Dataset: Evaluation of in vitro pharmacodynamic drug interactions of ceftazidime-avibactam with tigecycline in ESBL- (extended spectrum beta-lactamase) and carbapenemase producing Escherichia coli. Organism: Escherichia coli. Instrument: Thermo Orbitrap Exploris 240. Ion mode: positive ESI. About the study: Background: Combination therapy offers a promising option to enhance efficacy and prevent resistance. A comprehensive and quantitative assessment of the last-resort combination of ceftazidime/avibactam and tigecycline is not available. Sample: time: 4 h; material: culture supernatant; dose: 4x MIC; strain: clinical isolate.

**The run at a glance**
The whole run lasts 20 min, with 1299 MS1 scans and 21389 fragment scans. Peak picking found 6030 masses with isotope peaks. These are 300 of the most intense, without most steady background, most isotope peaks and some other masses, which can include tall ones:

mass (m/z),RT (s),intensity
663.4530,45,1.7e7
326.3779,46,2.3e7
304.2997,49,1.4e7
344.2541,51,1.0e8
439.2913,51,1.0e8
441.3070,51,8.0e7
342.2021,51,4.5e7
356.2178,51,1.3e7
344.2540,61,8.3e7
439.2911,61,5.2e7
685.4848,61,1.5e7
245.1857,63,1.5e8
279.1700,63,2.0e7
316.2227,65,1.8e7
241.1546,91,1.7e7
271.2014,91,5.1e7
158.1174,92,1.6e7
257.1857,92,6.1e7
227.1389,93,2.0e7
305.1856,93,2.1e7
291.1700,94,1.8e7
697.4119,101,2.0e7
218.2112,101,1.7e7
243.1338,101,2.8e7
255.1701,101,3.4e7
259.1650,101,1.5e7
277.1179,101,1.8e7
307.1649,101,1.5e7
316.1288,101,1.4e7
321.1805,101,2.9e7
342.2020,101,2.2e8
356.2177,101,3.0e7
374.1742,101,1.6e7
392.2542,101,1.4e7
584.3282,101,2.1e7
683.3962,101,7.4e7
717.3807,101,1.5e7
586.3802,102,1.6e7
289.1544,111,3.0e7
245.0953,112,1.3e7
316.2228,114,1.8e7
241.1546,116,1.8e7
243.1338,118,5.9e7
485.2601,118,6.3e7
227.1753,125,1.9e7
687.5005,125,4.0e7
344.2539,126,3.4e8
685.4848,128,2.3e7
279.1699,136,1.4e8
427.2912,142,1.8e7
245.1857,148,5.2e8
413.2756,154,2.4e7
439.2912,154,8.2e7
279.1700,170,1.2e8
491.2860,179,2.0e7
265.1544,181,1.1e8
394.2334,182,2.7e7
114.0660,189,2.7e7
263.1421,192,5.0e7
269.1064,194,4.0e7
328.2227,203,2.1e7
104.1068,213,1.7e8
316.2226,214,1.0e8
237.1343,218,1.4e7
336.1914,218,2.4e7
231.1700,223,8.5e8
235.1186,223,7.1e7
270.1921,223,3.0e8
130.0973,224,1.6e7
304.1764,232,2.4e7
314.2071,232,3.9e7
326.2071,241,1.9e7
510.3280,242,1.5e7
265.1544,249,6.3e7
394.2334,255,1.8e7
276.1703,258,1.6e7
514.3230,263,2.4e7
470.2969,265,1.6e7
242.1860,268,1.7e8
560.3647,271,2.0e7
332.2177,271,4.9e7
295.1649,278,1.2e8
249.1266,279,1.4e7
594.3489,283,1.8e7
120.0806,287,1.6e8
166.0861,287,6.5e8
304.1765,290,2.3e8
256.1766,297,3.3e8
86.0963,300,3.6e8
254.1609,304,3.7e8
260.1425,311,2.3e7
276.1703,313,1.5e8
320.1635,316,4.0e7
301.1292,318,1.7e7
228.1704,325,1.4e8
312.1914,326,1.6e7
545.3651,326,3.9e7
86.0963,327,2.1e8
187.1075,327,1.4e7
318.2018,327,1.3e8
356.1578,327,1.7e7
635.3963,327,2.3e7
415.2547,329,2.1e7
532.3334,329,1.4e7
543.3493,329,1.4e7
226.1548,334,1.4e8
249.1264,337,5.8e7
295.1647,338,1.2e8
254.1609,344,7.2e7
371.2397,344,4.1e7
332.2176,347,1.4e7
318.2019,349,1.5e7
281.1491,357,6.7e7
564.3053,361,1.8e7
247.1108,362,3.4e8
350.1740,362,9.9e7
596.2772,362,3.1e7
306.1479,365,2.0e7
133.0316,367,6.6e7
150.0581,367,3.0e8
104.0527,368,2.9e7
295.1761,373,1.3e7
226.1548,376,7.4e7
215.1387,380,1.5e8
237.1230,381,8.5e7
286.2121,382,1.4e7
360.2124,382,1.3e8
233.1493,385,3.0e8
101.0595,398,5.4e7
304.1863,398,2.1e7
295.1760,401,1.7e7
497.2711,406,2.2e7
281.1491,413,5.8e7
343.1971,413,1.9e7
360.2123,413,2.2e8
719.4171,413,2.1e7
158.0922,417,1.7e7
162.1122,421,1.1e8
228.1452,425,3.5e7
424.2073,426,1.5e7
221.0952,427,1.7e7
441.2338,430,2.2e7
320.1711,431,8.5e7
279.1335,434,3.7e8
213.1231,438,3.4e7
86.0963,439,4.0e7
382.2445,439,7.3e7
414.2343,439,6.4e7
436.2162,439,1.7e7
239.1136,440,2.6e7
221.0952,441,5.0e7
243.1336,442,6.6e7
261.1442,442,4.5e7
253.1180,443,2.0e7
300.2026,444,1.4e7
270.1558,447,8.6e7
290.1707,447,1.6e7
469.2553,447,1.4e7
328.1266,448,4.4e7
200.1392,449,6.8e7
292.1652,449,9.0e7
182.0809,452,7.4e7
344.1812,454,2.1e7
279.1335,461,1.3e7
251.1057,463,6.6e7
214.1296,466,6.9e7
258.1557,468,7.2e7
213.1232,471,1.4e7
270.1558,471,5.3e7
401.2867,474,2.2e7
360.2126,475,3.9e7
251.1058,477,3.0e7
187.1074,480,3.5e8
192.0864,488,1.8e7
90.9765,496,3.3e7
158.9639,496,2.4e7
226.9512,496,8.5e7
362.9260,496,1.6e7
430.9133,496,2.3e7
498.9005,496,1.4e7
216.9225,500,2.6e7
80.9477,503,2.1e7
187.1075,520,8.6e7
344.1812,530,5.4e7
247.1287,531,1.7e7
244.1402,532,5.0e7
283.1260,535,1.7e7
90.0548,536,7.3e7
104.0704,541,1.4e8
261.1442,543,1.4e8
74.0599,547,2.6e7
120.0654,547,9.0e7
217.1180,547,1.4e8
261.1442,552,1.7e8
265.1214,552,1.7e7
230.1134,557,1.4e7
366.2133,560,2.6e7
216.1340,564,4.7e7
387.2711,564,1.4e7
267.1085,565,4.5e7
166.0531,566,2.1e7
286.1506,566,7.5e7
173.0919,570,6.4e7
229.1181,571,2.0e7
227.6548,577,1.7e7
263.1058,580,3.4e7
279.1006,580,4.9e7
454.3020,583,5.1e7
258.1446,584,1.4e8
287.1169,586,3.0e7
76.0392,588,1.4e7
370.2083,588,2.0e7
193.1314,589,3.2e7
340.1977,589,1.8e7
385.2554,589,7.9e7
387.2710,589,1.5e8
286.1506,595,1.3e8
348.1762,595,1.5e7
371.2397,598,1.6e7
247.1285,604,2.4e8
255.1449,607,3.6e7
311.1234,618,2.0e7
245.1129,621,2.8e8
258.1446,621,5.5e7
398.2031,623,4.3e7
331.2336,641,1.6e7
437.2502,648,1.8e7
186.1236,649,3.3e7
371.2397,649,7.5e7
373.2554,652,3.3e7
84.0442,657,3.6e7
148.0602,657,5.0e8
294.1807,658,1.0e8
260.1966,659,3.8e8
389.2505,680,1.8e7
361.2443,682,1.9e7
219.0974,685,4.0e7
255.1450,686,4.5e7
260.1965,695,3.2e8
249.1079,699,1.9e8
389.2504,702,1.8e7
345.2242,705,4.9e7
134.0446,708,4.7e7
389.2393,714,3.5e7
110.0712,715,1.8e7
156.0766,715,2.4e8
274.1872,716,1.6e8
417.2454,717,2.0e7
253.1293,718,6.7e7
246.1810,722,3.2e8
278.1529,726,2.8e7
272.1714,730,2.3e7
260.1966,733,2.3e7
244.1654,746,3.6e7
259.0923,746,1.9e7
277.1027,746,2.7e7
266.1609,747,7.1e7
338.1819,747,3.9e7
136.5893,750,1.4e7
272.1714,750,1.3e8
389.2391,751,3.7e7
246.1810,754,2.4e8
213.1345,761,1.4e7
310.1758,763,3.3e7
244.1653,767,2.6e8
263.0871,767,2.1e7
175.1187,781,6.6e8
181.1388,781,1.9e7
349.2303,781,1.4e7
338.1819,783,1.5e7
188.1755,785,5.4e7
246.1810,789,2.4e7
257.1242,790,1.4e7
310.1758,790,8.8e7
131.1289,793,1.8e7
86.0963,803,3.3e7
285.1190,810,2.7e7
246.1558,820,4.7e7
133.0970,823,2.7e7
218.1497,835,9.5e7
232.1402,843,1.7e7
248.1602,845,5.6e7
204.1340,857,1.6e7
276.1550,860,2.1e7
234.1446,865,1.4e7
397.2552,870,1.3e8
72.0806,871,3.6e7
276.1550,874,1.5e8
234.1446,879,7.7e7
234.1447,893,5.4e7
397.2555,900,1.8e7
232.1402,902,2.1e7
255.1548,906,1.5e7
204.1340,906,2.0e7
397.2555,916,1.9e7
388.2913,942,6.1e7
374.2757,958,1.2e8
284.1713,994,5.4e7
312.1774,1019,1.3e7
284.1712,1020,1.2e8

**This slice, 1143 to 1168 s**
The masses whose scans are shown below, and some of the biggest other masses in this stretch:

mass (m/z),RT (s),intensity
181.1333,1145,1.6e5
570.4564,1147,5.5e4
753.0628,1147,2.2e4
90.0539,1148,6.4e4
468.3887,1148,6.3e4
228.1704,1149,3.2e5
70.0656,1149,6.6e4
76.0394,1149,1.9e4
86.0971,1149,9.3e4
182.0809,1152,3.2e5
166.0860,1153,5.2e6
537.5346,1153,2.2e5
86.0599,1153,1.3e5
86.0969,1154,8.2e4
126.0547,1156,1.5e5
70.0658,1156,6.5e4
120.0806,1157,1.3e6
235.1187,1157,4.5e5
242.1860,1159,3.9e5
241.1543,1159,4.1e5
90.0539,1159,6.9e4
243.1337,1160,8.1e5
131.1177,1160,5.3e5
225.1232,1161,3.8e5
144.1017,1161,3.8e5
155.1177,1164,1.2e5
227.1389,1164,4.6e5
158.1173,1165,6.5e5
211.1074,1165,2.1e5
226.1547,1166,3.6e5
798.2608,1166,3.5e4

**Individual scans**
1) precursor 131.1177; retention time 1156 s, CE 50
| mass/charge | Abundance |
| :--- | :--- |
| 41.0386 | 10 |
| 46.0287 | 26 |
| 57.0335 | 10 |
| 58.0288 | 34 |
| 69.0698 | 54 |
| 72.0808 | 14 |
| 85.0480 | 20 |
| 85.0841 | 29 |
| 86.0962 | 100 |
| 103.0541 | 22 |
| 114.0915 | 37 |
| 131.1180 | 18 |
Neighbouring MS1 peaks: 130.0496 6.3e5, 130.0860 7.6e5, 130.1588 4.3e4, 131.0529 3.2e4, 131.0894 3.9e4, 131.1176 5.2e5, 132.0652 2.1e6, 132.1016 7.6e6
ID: Likely formula C6H14N2O ([M+H]+, ion C6H15N2O+). (p = 0.97). Likely class: Carboxylic acids and derivatives.
Chance of each structure for C6H14N2O [M+H]+:
  N-(5-aminopentyl)formamide, NCCCCCNC=O 0.45
  other 0.55

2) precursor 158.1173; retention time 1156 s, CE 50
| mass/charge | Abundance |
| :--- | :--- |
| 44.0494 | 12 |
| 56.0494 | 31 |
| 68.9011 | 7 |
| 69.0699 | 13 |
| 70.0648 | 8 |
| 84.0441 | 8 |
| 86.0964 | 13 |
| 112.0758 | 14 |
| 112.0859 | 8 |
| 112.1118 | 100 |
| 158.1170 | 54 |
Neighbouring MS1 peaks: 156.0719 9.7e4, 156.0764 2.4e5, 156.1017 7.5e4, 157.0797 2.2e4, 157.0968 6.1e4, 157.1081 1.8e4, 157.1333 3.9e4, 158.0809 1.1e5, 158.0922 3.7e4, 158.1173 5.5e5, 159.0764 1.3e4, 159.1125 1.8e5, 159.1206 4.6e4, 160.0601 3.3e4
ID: Likely formula C8H15NO2 ([M+H]+, ion C8H16NO2+). (p = 0.85). Likely class: Carboxylic acids and derivatives.
Chance of each structure for C8H15NO2 [M+H]+:
  2-(ethenylamino)-4-methylpentanoic acid, C=CNC(CC(C)C)C(=O)O 0.19
  2-methyl-4-(2-methylpropyl)-1,3-oxazolidin-5-one, CC(C)CC1NC(C)OC1=O 0.09
  2-(pentylideneamino)propanoic acid, CCCCC=NC(C)C(=O)O 0.06
  C=CNC(C(=O)O)C(C)CC (in silico) 0.05
  other 0.61

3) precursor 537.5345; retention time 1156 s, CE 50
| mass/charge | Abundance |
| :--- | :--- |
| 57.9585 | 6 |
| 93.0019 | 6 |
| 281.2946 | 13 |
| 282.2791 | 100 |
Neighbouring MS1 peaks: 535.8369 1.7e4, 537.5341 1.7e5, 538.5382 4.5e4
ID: The ion is C34H69N2O2+. (p = 0.99) Likely class: Fatty Acyls.

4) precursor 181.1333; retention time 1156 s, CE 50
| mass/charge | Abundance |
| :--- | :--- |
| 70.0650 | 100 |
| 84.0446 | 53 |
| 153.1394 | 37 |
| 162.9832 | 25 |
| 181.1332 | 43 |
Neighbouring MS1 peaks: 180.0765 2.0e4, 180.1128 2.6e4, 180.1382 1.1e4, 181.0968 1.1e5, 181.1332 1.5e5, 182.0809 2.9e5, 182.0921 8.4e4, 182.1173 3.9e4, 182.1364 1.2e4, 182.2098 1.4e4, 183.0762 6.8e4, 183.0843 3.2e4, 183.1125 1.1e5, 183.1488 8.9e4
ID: The ion is C10H17N2O+. (p = 1.00)

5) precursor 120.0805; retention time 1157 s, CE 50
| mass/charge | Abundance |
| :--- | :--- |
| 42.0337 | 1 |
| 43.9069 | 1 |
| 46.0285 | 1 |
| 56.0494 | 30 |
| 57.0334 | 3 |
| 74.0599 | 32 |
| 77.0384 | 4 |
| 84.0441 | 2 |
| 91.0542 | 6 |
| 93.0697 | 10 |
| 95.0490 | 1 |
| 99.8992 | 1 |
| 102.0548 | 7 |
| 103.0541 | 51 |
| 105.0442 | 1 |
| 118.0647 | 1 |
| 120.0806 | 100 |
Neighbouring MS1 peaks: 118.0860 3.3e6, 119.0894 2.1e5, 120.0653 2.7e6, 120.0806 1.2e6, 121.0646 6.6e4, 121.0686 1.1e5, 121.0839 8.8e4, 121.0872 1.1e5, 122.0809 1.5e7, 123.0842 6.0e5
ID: The ion is C8H10N+. May be an in-source fragment. (p = 1.00)

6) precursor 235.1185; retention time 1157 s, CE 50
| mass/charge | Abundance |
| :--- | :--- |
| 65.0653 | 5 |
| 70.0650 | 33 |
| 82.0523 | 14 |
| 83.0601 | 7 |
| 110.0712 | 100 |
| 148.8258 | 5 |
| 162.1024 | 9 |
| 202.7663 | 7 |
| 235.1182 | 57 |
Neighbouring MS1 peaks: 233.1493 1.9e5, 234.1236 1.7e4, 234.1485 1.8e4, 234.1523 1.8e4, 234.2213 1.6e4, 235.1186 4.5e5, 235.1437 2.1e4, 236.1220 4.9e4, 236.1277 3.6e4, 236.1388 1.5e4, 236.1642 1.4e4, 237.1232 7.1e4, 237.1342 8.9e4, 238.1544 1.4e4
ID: Putatively Cyclo(his-pro) (C11H14N4O2, [M+H]+): C1(Cc2cnc[nH]2)NC(=O)C2CCCN2C1=O. (Organic acids and derivatives / Carboxylic acids and derivatives)

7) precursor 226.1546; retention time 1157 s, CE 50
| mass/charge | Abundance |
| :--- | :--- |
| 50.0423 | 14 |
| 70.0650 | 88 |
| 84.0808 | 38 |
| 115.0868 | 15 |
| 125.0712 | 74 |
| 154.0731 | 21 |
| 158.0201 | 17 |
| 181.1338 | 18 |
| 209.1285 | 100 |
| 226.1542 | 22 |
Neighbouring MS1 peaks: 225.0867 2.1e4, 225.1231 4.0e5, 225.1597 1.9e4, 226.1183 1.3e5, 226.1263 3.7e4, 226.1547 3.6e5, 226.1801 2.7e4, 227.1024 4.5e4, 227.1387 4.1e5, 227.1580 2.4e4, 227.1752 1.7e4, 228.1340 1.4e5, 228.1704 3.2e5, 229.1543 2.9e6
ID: Likely formula C11H19N3O2 ([M+H]+, ion C11H20N3O2+). (p = 0.81) Likely class: Carboxylic acids and derivatives.

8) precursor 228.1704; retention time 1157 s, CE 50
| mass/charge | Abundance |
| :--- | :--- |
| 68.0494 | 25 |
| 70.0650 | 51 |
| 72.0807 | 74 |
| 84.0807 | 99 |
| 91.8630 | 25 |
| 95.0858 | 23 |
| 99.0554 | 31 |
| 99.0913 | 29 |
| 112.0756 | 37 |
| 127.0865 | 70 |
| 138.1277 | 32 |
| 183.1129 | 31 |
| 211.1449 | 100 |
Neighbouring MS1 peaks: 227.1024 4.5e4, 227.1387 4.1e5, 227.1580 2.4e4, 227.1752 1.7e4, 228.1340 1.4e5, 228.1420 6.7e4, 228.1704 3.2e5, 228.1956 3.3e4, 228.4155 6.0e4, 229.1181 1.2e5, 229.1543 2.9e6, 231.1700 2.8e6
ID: The ion is C11H22N3O2+. (p = 0.97)

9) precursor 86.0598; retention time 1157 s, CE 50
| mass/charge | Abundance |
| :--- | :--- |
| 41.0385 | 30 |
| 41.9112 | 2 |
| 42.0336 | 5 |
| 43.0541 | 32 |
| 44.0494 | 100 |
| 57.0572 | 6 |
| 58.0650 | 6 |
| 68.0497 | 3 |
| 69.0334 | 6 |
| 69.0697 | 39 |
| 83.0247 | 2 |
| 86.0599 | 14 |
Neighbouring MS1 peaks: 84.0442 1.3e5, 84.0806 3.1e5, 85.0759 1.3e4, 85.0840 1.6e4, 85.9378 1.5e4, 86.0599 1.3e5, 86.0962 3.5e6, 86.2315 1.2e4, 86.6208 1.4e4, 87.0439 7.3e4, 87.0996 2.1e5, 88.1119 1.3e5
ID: Likely formula C4H7NO ([M+H]+, ion C4H8NO+). (p = 0.91).
Chance of each structure for C4H7NO [M+H]+:
  pyrrolidin-3-one, O=C1CCNC1 0.10
  2-methylazetidin-3-one, CC1NCC1=O 0.03
  other 0.87

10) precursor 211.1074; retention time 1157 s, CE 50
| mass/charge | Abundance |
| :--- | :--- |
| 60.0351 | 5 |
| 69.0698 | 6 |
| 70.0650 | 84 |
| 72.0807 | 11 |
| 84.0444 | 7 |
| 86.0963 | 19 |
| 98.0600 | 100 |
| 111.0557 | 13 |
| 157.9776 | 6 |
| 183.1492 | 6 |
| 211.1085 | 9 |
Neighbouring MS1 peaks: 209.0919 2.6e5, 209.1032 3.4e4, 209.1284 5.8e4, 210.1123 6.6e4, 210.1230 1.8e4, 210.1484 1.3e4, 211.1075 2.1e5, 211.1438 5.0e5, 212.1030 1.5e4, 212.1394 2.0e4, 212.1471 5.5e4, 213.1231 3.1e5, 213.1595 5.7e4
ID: The ion is C10H15N2O3+. (p = 0.99).
Chance of each structure for C10H14N2O3 [M+H]+:
  Cyclic-Pro-hyp, O=C1C2CC(O)CN2C(=O)C2CCCN12 0.10
  other 0.90

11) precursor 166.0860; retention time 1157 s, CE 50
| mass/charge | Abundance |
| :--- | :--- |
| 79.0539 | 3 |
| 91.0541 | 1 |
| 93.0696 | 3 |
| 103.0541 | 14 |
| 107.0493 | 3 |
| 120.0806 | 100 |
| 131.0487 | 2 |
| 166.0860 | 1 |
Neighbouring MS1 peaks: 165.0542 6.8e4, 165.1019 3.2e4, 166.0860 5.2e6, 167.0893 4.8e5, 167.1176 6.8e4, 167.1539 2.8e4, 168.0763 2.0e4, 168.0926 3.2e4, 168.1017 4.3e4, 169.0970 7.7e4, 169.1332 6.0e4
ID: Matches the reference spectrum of Phenylalanine. Formula C9H11NO2, ion [M+H]+, structure NC(Cc1ccccc1)C(=O)O. (Carboxylic acids and derivatives)

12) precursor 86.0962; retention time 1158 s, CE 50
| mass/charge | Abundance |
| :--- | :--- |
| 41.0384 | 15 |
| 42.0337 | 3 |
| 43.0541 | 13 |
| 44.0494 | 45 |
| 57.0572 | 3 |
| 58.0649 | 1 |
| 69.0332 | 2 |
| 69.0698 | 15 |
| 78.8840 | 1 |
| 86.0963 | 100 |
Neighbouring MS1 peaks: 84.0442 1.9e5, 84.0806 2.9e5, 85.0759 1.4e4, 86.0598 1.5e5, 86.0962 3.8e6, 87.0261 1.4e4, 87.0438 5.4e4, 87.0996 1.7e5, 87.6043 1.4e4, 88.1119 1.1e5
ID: The ion is C5H12N+. May be an in-source fragment. (p = 1.00)

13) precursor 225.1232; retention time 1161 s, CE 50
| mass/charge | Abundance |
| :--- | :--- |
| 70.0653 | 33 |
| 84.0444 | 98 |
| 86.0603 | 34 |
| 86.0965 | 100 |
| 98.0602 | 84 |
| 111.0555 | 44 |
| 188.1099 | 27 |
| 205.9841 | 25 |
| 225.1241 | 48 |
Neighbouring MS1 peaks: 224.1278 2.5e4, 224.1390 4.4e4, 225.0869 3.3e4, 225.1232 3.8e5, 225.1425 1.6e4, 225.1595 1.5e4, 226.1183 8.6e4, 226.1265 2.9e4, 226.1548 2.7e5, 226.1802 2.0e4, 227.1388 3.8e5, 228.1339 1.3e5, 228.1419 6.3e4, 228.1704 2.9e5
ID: The ion is C11H17N2O3+. (p = 1.00).
Chance of each structure:
  CC(C)CC1NC(=O)C2CC(=O)CN2C1=O as [M+H]+ (in silico) 0.04
  CC(C)CC1NC(=O)C(CCC(=O)O)NC1=O as [M+H-H2O]+ 0.03
  Pyroglutamylleucine, CC(C)CC(NC(=O)C1CCC(=O)N1)C(=O)O as [M+H-H2O]+ 0.03
  other 0.90

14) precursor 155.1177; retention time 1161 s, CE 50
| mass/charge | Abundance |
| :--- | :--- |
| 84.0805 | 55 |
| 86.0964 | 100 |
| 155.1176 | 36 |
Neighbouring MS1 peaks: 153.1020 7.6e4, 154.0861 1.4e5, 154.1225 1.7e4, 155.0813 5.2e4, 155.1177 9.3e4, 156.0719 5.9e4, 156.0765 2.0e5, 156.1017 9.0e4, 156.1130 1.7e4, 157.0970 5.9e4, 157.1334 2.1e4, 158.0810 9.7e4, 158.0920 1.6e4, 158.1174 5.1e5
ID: The ion is C8H15N2O+. (p = 1.00)

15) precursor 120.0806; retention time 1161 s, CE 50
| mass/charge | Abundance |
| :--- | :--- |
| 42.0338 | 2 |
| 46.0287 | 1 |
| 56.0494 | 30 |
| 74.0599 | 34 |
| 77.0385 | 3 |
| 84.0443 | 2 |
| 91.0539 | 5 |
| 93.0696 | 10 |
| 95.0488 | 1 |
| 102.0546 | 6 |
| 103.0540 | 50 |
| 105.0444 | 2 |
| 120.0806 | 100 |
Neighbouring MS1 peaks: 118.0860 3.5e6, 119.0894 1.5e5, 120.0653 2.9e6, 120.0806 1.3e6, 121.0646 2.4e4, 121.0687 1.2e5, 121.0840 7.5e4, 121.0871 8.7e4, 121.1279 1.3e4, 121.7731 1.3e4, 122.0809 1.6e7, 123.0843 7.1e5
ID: The ion is C8H10N+. May be an in-source fragment. (p = 1.00)

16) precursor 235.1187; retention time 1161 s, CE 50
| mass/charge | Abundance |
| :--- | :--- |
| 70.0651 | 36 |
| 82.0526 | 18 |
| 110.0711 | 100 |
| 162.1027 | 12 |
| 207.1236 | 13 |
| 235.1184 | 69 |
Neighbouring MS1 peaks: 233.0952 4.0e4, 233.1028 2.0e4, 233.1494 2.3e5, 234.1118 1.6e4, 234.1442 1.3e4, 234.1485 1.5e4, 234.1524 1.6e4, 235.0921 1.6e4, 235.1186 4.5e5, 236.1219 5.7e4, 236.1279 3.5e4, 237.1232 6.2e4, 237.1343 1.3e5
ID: Neutral formula C11H14N4O2 ([M+H]+); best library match Cyclo(his-pro), SMILES O=C1NC(Cc2cnc[nH]2)C(=O)N2CCCC12. Belongs to Organic acids and derivatives / Carboxylic acids and derivatives.

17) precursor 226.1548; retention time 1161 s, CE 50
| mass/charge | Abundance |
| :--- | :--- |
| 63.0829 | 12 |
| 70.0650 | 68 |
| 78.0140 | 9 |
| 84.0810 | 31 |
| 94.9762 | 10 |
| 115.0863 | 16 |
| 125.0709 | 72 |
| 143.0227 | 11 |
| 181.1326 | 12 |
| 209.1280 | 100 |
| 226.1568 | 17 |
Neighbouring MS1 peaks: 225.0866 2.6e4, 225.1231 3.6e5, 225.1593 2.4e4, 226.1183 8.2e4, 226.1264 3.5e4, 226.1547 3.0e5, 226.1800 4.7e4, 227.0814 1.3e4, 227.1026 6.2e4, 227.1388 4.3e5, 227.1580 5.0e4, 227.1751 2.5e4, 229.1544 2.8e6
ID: The ion is C11H20N3O2+. (p = 0.99) Likely class: Carboxylic acids and derivatives.

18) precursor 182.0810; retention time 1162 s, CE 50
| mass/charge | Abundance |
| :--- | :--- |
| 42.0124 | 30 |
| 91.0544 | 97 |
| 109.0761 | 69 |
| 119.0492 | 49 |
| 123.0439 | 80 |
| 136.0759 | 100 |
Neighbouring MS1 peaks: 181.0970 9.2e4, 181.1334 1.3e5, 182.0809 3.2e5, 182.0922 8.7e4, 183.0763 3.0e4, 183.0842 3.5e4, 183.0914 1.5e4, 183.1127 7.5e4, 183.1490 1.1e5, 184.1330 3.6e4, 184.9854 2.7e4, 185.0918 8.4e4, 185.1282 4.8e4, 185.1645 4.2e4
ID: Best structure, with high confidence: Tyrosine, NC(Cc1ccc(O)cc1)C(=O)O (C9H11NO3, [M+H]+). (p = 0.92). Likely class: Carboxylic acids and derivatives.
Chance of each structure for C9H11NO3 [M+H]+:
  Tyrosine, NC(Cc1ccc(O)cc1)C(=O)O 0.92
  other 0.08

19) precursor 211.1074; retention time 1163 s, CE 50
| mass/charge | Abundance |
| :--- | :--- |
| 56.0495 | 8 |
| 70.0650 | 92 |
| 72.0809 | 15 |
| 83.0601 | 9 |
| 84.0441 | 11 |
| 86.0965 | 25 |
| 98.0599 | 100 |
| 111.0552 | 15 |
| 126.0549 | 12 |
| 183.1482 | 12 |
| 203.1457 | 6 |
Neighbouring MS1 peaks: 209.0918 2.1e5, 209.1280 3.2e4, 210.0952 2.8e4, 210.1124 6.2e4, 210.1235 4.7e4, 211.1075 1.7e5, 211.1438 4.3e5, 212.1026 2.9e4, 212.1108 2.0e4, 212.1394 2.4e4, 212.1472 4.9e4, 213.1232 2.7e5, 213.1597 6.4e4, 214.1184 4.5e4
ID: The ion is C10H15N2O3+. (p = 0.99).
Chance of each structure for C10H14N2O3 [M+H]+:
  Cyclic-Pro-hyp, O=C1C2CC(O)CN2C(=O)C2CCCN12 0.10
  other 0.90

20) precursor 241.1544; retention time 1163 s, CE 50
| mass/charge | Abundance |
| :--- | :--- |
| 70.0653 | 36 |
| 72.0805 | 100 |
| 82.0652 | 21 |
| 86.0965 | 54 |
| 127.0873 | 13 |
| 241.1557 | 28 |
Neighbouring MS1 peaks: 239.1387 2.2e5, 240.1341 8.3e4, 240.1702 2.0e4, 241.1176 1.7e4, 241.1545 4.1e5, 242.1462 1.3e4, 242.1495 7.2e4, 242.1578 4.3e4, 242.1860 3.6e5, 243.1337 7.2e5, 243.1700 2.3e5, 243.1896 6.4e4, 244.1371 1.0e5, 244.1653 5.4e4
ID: The ion is C12H21N2O3+. (p = 1.00) Likely class: Carboxylic acids and derivatives.

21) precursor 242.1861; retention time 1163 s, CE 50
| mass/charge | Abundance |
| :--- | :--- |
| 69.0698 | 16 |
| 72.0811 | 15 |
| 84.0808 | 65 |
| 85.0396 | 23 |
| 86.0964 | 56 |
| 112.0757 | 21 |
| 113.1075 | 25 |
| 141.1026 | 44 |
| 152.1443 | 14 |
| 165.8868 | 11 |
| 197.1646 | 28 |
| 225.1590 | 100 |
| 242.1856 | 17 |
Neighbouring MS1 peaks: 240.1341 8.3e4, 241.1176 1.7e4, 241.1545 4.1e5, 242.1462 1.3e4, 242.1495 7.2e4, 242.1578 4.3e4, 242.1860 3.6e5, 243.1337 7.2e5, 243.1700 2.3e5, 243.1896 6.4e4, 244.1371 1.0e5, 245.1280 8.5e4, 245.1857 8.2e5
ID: The ion is C12H24N3O2+. (p = 0.98)

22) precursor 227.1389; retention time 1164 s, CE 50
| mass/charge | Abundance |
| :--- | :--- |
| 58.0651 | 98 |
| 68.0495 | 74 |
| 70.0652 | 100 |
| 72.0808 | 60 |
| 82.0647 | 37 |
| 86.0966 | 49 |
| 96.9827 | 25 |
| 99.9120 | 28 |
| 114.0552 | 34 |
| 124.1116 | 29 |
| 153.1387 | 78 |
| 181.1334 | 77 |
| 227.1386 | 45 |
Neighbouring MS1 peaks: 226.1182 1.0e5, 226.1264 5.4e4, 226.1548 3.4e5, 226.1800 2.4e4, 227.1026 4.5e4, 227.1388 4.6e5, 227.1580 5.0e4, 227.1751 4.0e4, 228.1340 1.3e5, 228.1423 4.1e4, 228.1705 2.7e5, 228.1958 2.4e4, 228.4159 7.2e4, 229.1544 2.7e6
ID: Likely formula C11H18N2O3 ([M+H]+, ion C11H19N2O3+). (p = 0.97). Likely class: Carboxylic acids and derivatives.
Chance of each structure for C11H18N2O3 [M+H]+:
  cyclo(L-Leu-L-4-Hyp), CC(C)CC1NC(=O)C2CC(O)CN2C1=O 0.12
  CC(C)CC1NC(=O)C2C(O)CCN2C1=O 0.10
  CCC(C)C1NC(=O)C2C(O)CCN2C1=O 0.07
  CCC(C)C1NC(=O)C2CCC(O)N2C1=O 0.04
  Staphyloamide A, CCC(C)C1NC(=O)C2(O)CCCN2C1=O 0.04
  other 0.63

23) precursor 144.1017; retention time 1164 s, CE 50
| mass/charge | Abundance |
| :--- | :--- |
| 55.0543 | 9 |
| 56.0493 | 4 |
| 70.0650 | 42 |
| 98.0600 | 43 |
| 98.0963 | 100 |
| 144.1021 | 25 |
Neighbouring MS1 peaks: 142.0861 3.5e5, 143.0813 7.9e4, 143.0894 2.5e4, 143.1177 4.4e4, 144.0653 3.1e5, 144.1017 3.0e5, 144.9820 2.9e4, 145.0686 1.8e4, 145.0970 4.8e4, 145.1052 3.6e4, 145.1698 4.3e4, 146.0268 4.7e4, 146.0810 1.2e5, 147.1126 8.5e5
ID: The ion is C7H14NO2+. (p = 1.00) Likely class: Carboxylic acids and derivatives.

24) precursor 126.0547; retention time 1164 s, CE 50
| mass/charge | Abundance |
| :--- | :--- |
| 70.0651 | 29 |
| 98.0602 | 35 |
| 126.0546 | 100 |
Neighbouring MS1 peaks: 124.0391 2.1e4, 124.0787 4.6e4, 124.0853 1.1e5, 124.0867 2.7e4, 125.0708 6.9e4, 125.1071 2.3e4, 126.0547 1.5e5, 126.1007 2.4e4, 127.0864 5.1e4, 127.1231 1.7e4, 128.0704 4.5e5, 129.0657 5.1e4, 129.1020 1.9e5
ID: The ion is C6H8NO2+. (p = 1.00)

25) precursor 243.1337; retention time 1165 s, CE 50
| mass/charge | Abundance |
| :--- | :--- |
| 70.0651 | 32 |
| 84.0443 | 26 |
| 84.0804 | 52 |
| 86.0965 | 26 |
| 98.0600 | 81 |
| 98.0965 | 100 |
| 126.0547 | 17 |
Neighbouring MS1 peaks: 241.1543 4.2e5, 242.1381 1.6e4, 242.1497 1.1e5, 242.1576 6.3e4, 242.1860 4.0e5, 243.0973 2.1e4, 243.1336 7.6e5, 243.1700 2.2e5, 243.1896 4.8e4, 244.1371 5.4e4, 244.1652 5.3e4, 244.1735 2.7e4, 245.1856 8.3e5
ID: The ion is C11H19N2O4+. (p = 0.99)

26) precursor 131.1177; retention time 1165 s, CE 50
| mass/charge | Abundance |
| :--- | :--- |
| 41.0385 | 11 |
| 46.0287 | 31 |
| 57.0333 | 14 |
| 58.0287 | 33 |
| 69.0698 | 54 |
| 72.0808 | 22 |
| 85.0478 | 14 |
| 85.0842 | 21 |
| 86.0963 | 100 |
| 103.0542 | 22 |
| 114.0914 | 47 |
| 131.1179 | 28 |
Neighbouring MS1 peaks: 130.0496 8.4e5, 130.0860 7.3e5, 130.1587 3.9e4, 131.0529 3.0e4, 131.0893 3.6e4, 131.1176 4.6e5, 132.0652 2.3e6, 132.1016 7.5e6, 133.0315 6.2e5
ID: Likely formula C6H14N2O ([M+H]+, ion C6H15N2O+). (p = 0.97). Likely class: Carboxylic acids and derivatives.
Chance of each structure for C6H14N2O [M+H]+:
  N-(5-aminopentyl)formamide, NCCCCCNC=O 0.45
  other 0.55

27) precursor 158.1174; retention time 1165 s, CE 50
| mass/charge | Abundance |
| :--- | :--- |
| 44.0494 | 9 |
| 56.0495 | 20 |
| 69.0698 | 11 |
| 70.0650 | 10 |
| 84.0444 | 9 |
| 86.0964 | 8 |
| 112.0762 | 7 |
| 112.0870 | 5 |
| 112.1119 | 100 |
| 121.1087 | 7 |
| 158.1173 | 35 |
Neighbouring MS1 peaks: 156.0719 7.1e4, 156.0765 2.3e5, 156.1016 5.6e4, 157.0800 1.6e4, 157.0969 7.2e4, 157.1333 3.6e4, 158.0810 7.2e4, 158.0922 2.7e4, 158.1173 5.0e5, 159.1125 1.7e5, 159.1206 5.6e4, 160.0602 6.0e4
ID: Likely formula C8H15NO2 ([M+H]+, ion C8H16NO2+). (p = 0.85). Likely class: Carboxylic acids and derivatives.
Chance of each structure for C8H15NO2 [M+H]+:
  2-(ethenylamino)-4-methylpentanoic acid, C=CNC(CC(C)C)C(=O)O 0.19
  2-methyl-4-(2-methylpropyl)-1,3-oxazolidin-5-one, CC(C)CC1NC(C)OC1=O 0.09
  2-(pentylideneamino)propanoic acid, CCCCC=NC(C)C(=O)O 0.06
  C=CNC(C(=O)O)C(C)CC (in silico) 0.05
  other 0.61

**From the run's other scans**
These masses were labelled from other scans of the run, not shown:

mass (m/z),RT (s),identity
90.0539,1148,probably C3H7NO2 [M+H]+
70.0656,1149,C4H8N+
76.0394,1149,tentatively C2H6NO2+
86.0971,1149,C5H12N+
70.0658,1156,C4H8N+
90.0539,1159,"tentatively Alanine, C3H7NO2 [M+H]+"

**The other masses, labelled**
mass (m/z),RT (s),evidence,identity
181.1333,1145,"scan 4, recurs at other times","C10H17N2O+ (perhaps background, or a peak's tail)"
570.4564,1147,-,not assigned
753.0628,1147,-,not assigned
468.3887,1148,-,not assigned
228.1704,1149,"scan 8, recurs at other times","C11H22N3O2+ (perhaps background, or a peak's tail)"
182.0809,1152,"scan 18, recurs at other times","Tyrosine, C9H11NO3 [M+H]+ (perhaps background, or a peak's tail)"
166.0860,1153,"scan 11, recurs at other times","putatively Phenylalanine, C9H11NO2 [M+H]+ (perhaps background, or a peak's tail)"
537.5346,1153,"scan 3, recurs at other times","C34H69N2O2+ (perhaps background, or a peak's tail)"
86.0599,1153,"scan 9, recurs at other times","probably C4H7NO [M+H]+ (perhaps background, or a peak's tail)"
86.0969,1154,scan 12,C5H12N+
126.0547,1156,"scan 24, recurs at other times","C6H8NO2+ (perhaps background, or a peak's tail)"
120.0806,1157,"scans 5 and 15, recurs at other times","C8H10N+ (perhaps background, or a peak's tail)"
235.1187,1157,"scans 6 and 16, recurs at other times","putatively Cyclo(his-pro), C11H14N4O2 [M+H]+ (perhaps background, or a peak's tail)"
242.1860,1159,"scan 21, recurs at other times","C12H24N3O2+ (perhaps background, or a peak's tail)"
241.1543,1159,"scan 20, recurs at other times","C12H21N2O3+ (perhaps background, or a peak's tail)"
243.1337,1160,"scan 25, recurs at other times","C11H19N2O4+ (perhaps background, or a peak's tail)"
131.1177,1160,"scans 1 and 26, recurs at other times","probably C6H14N2O [M+H]+ (perhaps background, or a peak's tail)"
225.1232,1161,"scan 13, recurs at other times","C11H17N2O3+ (perhaps background, or a peak's tail)"
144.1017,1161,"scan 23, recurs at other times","C7H14NO2+ (perhaps background, or a peak's tail)"
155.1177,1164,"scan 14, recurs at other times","C8H15N2O+ (perhaps background, or a peak's tail)"
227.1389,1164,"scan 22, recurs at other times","probably C11H18N2O3 [M+H]+ (perhaps background, or a peak's tail)"
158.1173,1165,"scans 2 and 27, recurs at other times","probably C8H15NO2 [M+H]+ (perhaps background, or a peak's tail)"
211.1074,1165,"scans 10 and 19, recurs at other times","C10H15N2O3+ (perhaps background, or a peak's tail)"
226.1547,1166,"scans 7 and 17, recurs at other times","probably C11H19N3O2 [M+H]+ (perhaps background, or a peak's tail)"
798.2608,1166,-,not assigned